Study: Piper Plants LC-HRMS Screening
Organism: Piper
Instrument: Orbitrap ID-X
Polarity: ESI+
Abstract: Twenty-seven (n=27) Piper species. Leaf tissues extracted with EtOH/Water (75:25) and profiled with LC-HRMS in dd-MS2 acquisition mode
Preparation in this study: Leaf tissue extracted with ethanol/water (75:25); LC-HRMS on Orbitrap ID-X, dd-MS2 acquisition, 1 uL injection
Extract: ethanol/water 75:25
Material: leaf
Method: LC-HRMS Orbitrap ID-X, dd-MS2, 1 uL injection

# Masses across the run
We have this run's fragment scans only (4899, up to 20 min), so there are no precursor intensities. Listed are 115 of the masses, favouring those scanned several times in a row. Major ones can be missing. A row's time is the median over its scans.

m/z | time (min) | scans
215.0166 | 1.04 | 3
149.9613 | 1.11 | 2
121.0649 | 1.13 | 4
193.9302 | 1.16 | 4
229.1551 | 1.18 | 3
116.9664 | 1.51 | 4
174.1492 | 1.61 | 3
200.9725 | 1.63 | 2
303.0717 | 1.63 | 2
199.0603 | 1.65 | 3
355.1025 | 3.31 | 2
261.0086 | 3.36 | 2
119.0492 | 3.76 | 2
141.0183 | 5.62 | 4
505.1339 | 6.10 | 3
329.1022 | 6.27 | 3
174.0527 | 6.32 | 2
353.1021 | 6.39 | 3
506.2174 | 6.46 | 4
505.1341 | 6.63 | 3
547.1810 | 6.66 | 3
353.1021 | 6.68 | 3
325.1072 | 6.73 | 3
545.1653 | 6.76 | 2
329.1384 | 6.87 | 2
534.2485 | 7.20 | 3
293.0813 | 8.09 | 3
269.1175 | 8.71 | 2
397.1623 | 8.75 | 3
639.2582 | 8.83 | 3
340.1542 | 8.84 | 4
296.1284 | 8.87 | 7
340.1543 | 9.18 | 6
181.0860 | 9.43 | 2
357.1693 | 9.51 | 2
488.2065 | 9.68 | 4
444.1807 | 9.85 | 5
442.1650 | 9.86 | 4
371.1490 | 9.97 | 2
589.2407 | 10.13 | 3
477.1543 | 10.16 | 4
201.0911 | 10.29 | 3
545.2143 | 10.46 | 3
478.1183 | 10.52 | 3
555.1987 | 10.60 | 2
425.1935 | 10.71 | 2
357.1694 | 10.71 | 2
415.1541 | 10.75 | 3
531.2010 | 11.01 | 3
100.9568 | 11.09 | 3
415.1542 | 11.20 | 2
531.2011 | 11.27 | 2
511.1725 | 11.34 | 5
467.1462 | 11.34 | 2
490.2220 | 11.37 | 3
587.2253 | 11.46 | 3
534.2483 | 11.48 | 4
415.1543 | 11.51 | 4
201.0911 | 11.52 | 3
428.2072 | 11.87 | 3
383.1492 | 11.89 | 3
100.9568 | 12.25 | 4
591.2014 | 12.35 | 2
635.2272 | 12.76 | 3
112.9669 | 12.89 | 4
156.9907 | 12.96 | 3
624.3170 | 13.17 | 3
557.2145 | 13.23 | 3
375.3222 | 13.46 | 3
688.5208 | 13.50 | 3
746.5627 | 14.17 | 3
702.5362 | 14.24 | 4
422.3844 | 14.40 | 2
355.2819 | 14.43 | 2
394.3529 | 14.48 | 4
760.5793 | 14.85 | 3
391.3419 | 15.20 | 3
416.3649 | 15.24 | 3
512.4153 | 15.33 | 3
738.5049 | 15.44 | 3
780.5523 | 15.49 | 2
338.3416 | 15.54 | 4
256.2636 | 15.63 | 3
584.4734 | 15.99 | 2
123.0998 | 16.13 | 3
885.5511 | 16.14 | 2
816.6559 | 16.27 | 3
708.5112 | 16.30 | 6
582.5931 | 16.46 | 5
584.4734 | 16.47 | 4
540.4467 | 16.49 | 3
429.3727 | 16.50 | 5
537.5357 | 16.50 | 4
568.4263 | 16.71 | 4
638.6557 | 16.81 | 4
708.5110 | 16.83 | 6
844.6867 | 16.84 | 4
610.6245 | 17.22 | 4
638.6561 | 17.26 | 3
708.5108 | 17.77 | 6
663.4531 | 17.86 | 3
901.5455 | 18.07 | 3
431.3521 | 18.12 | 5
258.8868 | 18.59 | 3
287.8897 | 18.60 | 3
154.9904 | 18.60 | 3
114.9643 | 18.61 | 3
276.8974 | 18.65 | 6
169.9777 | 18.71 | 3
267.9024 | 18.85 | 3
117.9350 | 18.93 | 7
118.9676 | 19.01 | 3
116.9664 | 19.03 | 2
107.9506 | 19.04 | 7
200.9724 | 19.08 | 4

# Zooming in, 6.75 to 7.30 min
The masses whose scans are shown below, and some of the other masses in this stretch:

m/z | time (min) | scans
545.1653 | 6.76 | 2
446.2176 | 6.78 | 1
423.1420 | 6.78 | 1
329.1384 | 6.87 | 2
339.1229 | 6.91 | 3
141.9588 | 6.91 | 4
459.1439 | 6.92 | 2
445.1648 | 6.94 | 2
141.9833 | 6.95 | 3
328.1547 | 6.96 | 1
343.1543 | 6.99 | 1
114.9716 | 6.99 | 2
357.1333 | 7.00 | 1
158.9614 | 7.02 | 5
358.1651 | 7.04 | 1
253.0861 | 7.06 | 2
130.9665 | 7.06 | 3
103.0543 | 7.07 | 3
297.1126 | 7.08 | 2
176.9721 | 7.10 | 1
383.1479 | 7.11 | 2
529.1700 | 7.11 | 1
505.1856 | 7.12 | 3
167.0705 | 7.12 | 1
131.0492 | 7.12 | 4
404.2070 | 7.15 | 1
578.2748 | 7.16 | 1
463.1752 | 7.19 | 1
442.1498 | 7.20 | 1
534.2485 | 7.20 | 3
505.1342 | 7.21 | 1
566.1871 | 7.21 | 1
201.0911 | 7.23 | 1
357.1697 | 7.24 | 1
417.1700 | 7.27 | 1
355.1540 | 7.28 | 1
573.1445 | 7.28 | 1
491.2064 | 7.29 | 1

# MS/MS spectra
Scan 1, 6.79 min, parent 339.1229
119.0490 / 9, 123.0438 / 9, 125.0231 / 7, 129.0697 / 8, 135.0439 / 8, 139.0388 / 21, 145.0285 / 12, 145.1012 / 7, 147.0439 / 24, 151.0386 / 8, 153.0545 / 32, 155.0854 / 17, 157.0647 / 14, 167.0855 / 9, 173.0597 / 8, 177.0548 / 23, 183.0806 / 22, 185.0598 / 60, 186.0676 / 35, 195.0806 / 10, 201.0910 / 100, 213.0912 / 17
Ion formula C20H19O5+; adduct and structure open. Confidence 0.99.
Annotated peaks: 119.0490 = C8H7O+; 123.0438 = C7H7O2+; 125.0231 = C6H5O3+; 129.0697 = C10H9+; 135.0439 = C8H7O2+; 139.0388 = C7H7O3+; 145.0285 = C9H5O2+; 145.1012 = C11H13+; 147.0439 = C9H7O2+; 151.0386 = C8H7O3+; 153.0545 = C8H9O3+; 155.0854 = C12H11+; 157.0647 = C11H9O+; 167.0855 = C13H11+; 173.0597 = C11H9O2+; 177.0548 = C10H9O3+; 183.0806 = C13H11O+; 185.0598 = C12H9O2+; 186.0676 = C12H10O2+•; 195.0806 = C14H11O+; 201.0910 = C13H13O2+; 213.0912 = C14H13O2+

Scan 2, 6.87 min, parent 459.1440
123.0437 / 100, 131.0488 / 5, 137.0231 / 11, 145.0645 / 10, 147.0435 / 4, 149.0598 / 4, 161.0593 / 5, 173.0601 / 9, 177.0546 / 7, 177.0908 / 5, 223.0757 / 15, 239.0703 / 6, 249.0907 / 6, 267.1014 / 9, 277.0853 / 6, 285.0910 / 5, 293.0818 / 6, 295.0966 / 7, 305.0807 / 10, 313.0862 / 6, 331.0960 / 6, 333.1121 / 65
Ion formula probably C27H23O7+. Confidence 0.63.
Annotated peaks: 123.0437 = C7H7O2+; 131.0488 = C9H7O+; 137.0231 = C7H5O3+; 145.0645 = C10H9O+; 147.0435 = C9H7O2+; 149.0598 = C9H9O2+; 161.0593 = C10H9O2+; 173.0601 = C11H9O2+; 177.0546 = C10H9O3+; 177.0908 = C11H13O2+; 223.0757 = C15H11O2+; 239.0703 = C15H11O3+; 249.0907 = C17H13O2+; 267.1014 = C17H15O3+; 277.0853 = C18H13O3+; 285.0910 = C20H13O2+; 295.0966 = C18H15O4+; 305.0807 = C19H13O4+; 313.0862 = C21H13O3+; 331.0960 = C21H15O4+; 333.1121 = C21H17O4+

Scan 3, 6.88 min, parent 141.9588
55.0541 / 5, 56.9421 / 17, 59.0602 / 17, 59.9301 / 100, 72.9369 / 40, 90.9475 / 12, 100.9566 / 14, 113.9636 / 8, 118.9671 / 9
Likely inorganic or metal-containing ion. Confidence 0.80.

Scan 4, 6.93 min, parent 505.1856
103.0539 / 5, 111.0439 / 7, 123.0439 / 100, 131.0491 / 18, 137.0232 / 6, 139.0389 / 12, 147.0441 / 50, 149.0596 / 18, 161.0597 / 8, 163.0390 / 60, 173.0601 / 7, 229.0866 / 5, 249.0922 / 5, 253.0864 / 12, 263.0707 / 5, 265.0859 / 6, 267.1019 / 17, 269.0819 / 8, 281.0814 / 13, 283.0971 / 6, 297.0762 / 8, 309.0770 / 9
Fragments with one fitting formula: 139.0389 C7H7O3+, 123.0439 C7H7O2+, 111.0439 C6H7O2+, 103.0539 C8H7+. No confident formula. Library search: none.

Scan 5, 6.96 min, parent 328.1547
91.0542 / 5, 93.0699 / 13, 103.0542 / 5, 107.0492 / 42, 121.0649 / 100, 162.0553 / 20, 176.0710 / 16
Ion formula C19H22NO4+; adduct and structure open. Confidence 1.00.
Annotated peaks: 91.0542 = C7H7+; 93.0699 = C7H9+; 103.0542 = C8H7+; 107.0492 = C7H7O+; 121.0649 = C8H9O+; 162.0553 = C9H8NO2+; 176.0710 = C10H10NO2+

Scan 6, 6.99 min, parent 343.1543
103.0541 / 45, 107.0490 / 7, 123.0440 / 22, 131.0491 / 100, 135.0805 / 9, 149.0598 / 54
Ion formula C20H23O5+; adduct and structure open. Confidence 0.99.
Annotated peaks: 103.0541 = C8H7+; 107.0490 = C7H7O+; 123.0440 = C7H7O2+; 131.0491 = C9H7O+; 135.0805 = C9H11O+; 149.0598 = C9H9O2+

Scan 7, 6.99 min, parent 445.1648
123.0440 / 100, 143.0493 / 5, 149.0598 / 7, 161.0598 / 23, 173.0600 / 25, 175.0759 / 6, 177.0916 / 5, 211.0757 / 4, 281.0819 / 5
Likely formula C27H24O6 ([M+H]+, ion C27H25O6+). Confidence 0.82.
Annotated peaks: 123.0440 = C7H7O2+; 143.0493 = C10H7O+; 149.0598 = C9H9O2+; 161.0598 = C10H9O2+; 173.0600 = C11H9O2+; 175.0759 = C11H11O2+; 177.0916 = C11H13O2+; 211.0757 = C14H11O2+

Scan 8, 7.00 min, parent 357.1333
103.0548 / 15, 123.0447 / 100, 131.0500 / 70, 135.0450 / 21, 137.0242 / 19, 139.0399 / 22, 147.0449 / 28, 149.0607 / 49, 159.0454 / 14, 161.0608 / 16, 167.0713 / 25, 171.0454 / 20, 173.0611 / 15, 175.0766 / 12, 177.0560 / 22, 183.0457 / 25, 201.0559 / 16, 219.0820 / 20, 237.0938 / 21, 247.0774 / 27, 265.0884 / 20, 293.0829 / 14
No confident formula. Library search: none.

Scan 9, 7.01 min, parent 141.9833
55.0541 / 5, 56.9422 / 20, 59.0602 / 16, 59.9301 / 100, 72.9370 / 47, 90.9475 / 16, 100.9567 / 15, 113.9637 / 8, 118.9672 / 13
Likely inorganic or metal-containing ion. Confidence 0.80.

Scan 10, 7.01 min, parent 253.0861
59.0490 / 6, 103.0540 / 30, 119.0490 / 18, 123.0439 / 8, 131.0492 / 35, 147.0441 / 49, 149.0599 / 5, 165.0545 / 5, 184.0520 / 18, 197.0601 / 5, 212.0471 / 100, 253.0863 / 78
Ion formula C16H13O3+; adduct and structure open. Confidence 1.00.
Annotated peaks: 103.0540 = C8H7+; 119.0490 = C8H7O+; 123.0439 = C7H7O2+; 131.0492 = C9H7O+; 147.0441 = C9H7O2+; 149.0599 = C9H9O2+; 165.0545 = C9H9O3+ (C7H4 lost); 184.0520 = C12H8O2+•; 197.0601 = C13H9O2+ (C3H4O lost); 212.0471 = C13H8O3+•; 253.0863 = C16H13O3+ (precursor)

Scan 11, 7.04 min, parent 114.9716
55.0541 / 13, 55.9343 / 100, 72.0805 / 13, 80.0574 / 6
Likely iron adduct ion: FeC2H5NO+. Confidence 0.97.

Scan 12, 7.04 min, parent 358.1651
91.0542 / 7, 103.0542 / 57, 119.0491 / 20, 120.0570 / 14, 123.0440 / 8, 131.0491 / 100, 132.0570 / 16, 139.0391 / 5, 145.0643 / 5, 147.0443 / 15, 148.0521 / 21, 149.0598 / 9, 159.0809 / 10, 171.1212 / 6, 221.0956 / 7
Ion formula C20H24NO5+; adduct and structure open. Confidence 0.99.
Annotated peaks: 91.0542 = C7H7+; 103.0542 = C8H7+; 119.0491 = C8H7O+; 120.0570 = C8H8O+•; 123.0440 = C7H7O2+; 131.0491 = C9H7O+; 132.0570 = C9H8O+•; 139.0391 = C7H7O3+; 145.0643 = C10H9O+; 147.0443 = C9H7O2+; 148.0521 = C9H8O2+•; 149.0598 = C9H9O2+; 159.0809 = C11H11O+; 221.0956 = C16H13O+

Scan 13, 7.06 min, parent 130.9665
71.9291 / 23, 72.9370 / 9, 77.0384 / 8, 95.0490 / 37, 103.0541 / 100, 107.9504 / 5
Likely inorganic or metal-containing ion. This scan alone may not settle the call. Confidence 0.78.

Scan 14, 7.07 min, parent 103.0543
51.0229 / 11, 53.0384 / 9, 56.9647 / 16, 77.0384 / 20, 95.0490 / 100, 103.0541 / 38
Ion formula C8H7+; adduct and structure open. Some main peaks are unassigned, so the spectrum may be mixed.

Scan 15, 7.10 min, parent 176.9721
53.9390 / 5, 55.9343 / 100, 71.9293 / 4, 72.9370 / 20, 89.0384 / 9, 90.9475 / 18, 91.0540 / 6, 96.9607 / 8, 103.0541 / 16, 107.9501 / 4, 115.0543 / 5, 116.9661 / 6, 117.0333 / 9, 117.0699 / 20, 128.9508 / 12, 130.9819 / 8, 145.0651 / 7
Likely inorganic or metal-containing ion. Confidence 0.80.

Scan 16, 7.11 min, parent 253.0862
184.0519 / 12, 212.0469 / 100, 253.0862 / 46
Ion formula C16H13O3+; adduct and structure open. Confidence 1.00.
Annotated peaks: 184.0519 = C12H8O2+•; 212.0469 = C13H8O3+•; 253.0862 = C16H13O3+ (precursor)

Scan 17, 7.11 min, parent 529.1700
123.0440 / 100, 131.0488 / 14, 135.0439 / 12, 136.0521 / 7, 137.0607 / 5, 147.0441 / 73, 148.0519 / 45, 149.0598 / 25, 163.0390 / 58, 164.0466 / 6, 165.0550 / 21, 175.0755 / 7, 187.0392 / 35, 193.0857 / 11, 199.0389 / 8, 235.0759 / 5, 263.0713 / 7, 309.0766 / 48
Ion formula probably C27H29O11+. Confidence 0.73.
Annotated peaks: 123.0440 = C7H7O2+; 131.0488 = C9H7O+; 135.0439 = C8H7O2+; 147.0441 = C9H7O2+; 148.0519 = C9H8O2+•; 149.0598 = C9H9O2+; 163.0390 = C9H7O3+; 165.0550 = C9H9O3+; 175.0755 = C11H11O2+; 187.0392 = C11H7O3+; 193.0857 = C11H13O3+; 199.0389 = C12H7O3+; 235.0759 = C16H11O2+

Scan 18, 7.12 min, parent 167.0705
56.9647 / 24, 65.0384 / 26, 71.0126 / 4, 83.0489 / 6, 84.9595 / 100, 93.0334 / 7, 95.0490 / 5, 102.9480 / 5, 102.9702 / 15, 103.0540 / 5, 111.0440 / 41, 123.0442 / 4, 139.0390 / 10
Likely formula C9H10O3 ([M+H]+, ion C9H11O3+). Some main peaks are unassigned, so the spectrum may be mixed.

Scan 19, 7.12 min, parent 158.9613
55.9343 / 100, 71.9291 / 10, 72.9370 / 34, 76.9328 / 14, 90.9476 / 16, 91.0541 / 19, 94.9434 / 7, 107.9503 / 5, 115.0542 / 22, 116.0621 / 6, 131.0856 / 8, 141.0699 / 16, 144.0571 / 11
Likely salt cluster ion. Confidence 0.80.

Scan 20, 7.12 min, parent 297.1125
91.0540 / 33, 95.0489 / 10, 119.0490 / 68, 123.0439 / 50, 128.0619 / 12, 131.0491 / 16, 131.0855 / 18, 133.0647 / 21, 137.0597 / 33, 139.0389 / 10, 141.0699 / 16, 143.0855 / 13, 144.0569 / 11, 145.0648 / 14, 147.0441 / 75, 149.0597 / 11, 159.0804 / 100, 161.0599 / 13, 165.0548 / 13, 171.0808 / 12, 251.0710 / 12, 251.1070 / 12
Ion formula C18H17O4+; adduct and structure open. Confidence 0.99.
Annotated peaks: 91.0540 = C7H7+; 95.0489 = C6H7O+; 119.0490 = C8H7O+; 123.0439 = C7H7O2+; 128.0619 = C10H8+•; 131.0491 = C9H7O+; 131.0855 = C10H11+; 133.0647 = C9H9O+; 137.0597 = C8H9O2+; 139.0389 = C7H7O3+; 141.0699 = C11H9+; 143.0855 = C11H11+; 144.0569 = C10H8O+•; 145.0648 = C10H9O+; 147.0441 = C9H7O2+; 149.0597 = C9H9O2+; 159.0804 = C11H11O+; 161.0599 = C10H9O2+; 165.0548 = C9H9O3+; 171.0808 = C12H11O+; 251.1070 = C17H15O2+ (CH2O2 lost)

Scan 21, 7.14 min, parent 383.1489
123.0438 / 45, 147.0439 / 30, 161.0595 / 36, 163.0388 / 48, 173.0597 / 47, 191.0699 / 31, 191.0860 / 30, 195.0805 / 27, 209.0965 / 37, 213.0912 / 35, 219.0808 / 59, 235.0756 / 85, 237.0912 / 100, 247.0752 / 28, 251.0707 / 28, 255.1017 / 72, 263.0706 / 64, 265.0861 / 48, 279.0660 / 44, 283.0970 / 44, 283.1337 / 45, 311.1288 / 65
Likely formula C22H22O6 ([M+H]+, ion C22H23O6+). Confidence 0.77.
Annotated peaks: 123.0438 = C7H7O2+; 147.0439 = C9H7O2+; 161.0595 = C10H9O2+; 163.0388 = C9H7O3+; 173.0597 = C11H9O2+; 191.0699 = C11H11O3+; 191.0860 = C15H11+; 195.0805 = C14H11O+; 209.0965 = C15H13O+; 213.0912 = C14H13O2+; 219.0808 = C16H11O+; 235.0756 = C16H11O2+; 237.0912 = C16H13O2+; 247.0752 = C17H11O2+; 251.0707 = C16H11O3+; 255.1017 = C16H15O3+; 263.0706 = C17H11O3+; 265.0861 = C17H13O3+; 283.0970 = C17H15O4+

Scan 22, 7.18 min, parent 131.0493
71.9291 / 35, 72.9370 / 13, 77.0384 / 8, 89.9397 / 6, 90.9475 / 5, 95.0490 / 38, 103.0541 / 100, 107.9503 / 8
Ion formula C9H7O+; adduct and structure open. Confidence 1.00.
Annotated peaks: 77.0384 = C6H5+ (C3H2O lost); 103.0541 = C8H7+ (CO lost)

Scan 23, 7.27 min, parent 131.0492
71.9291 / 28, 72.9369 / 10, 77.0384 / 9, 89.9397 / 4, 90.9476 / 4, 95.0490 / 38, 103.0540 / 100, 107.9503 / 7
Ion formula C9H7O+; adduct and structure open. Confidence 1.00.
Annotated peaks: 77.0384 = C6H5+ (C3H2O lost); 103.0540 = C8H7+ (CO lost)

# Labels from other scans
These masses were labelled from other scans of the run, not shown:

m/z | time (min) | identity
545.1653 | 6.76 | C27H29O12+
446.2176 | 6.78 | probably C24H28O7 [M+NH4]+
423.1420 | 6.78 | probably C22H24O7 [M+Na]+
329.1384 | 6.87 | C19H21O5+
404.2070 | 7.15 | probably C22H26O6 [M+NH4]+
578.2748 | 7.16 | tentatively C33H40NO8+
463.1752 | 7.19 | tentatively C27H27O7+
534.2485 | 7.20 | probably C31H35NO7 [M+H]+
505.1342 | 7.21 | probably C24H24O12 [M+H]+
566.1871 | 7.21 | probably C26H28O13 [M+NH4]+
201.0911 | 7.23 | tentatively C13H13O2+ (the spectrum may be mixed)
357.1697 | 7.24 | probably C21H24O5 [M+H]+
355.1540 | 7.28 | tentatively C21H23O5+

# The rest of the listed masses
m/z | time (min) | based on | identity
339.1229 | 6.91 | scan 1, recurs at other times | C20H19O5+ (perhaps background, or a peak's tail)
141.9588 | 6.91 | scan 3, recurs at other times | probably an inorganic or metal-containing ion (perhaps background, or a peak's tail)
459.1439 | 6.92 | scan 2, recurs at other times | tentatively C27H23O7+ (perhaps background, or a peak's tail)
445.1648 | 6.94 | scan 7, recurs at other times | probably C27H24O6 [M+H]+ (perhaps background, or a peak's tail)
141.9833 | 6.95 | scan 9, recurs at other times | probably an inorganic or metal-containing ion (perhaps background, or a peak's tail)
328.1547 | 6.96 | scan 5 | C19H22NO4+
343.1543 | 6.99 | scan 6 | C20H23O5+
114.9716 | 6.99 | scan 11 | probably an iron adduct ion
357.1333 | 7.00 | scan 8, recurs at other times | not assigned (perhaps background, or a peak's tail)
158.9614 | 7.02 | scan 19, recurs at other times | probably a salt cluster ion (perhaps background, or a peak's tail)
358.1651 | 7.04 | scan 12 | C20H24NO5+
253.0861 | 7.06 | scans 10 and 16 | C16H13O3+
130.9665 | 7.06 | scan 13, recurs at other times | probably an inorganic or metal-containing ion (perhaps background, or a peak's tail)
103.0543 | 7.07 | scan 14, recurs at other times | probably C8H7+ (the spectrum may be mixed) (perhaps background, or a peak's tail)
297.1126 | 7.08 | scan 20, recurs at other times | C18H17O4+ (perhaps background, or a peak's tail)
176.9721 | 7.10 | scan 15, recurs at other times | probably an inorganic or metal-containing ion (perhaps background, or a peak's tail)
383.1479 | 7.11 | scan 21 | probably C22H22O6 [M+H]+
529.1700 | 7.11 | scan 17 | tentatively C27H29O11+
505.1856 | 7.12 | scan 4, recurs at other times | not assigned (perhaps background, or a peak's tail)
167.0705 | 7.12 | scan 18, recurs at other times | probably C9H10O3 [M+H]+ (the spectrum may be mixed) (perhaps background, or a peak's tail)
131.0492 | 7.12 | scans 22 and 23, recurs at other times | C9H7O+ (perhaps background, or a peak's tail)
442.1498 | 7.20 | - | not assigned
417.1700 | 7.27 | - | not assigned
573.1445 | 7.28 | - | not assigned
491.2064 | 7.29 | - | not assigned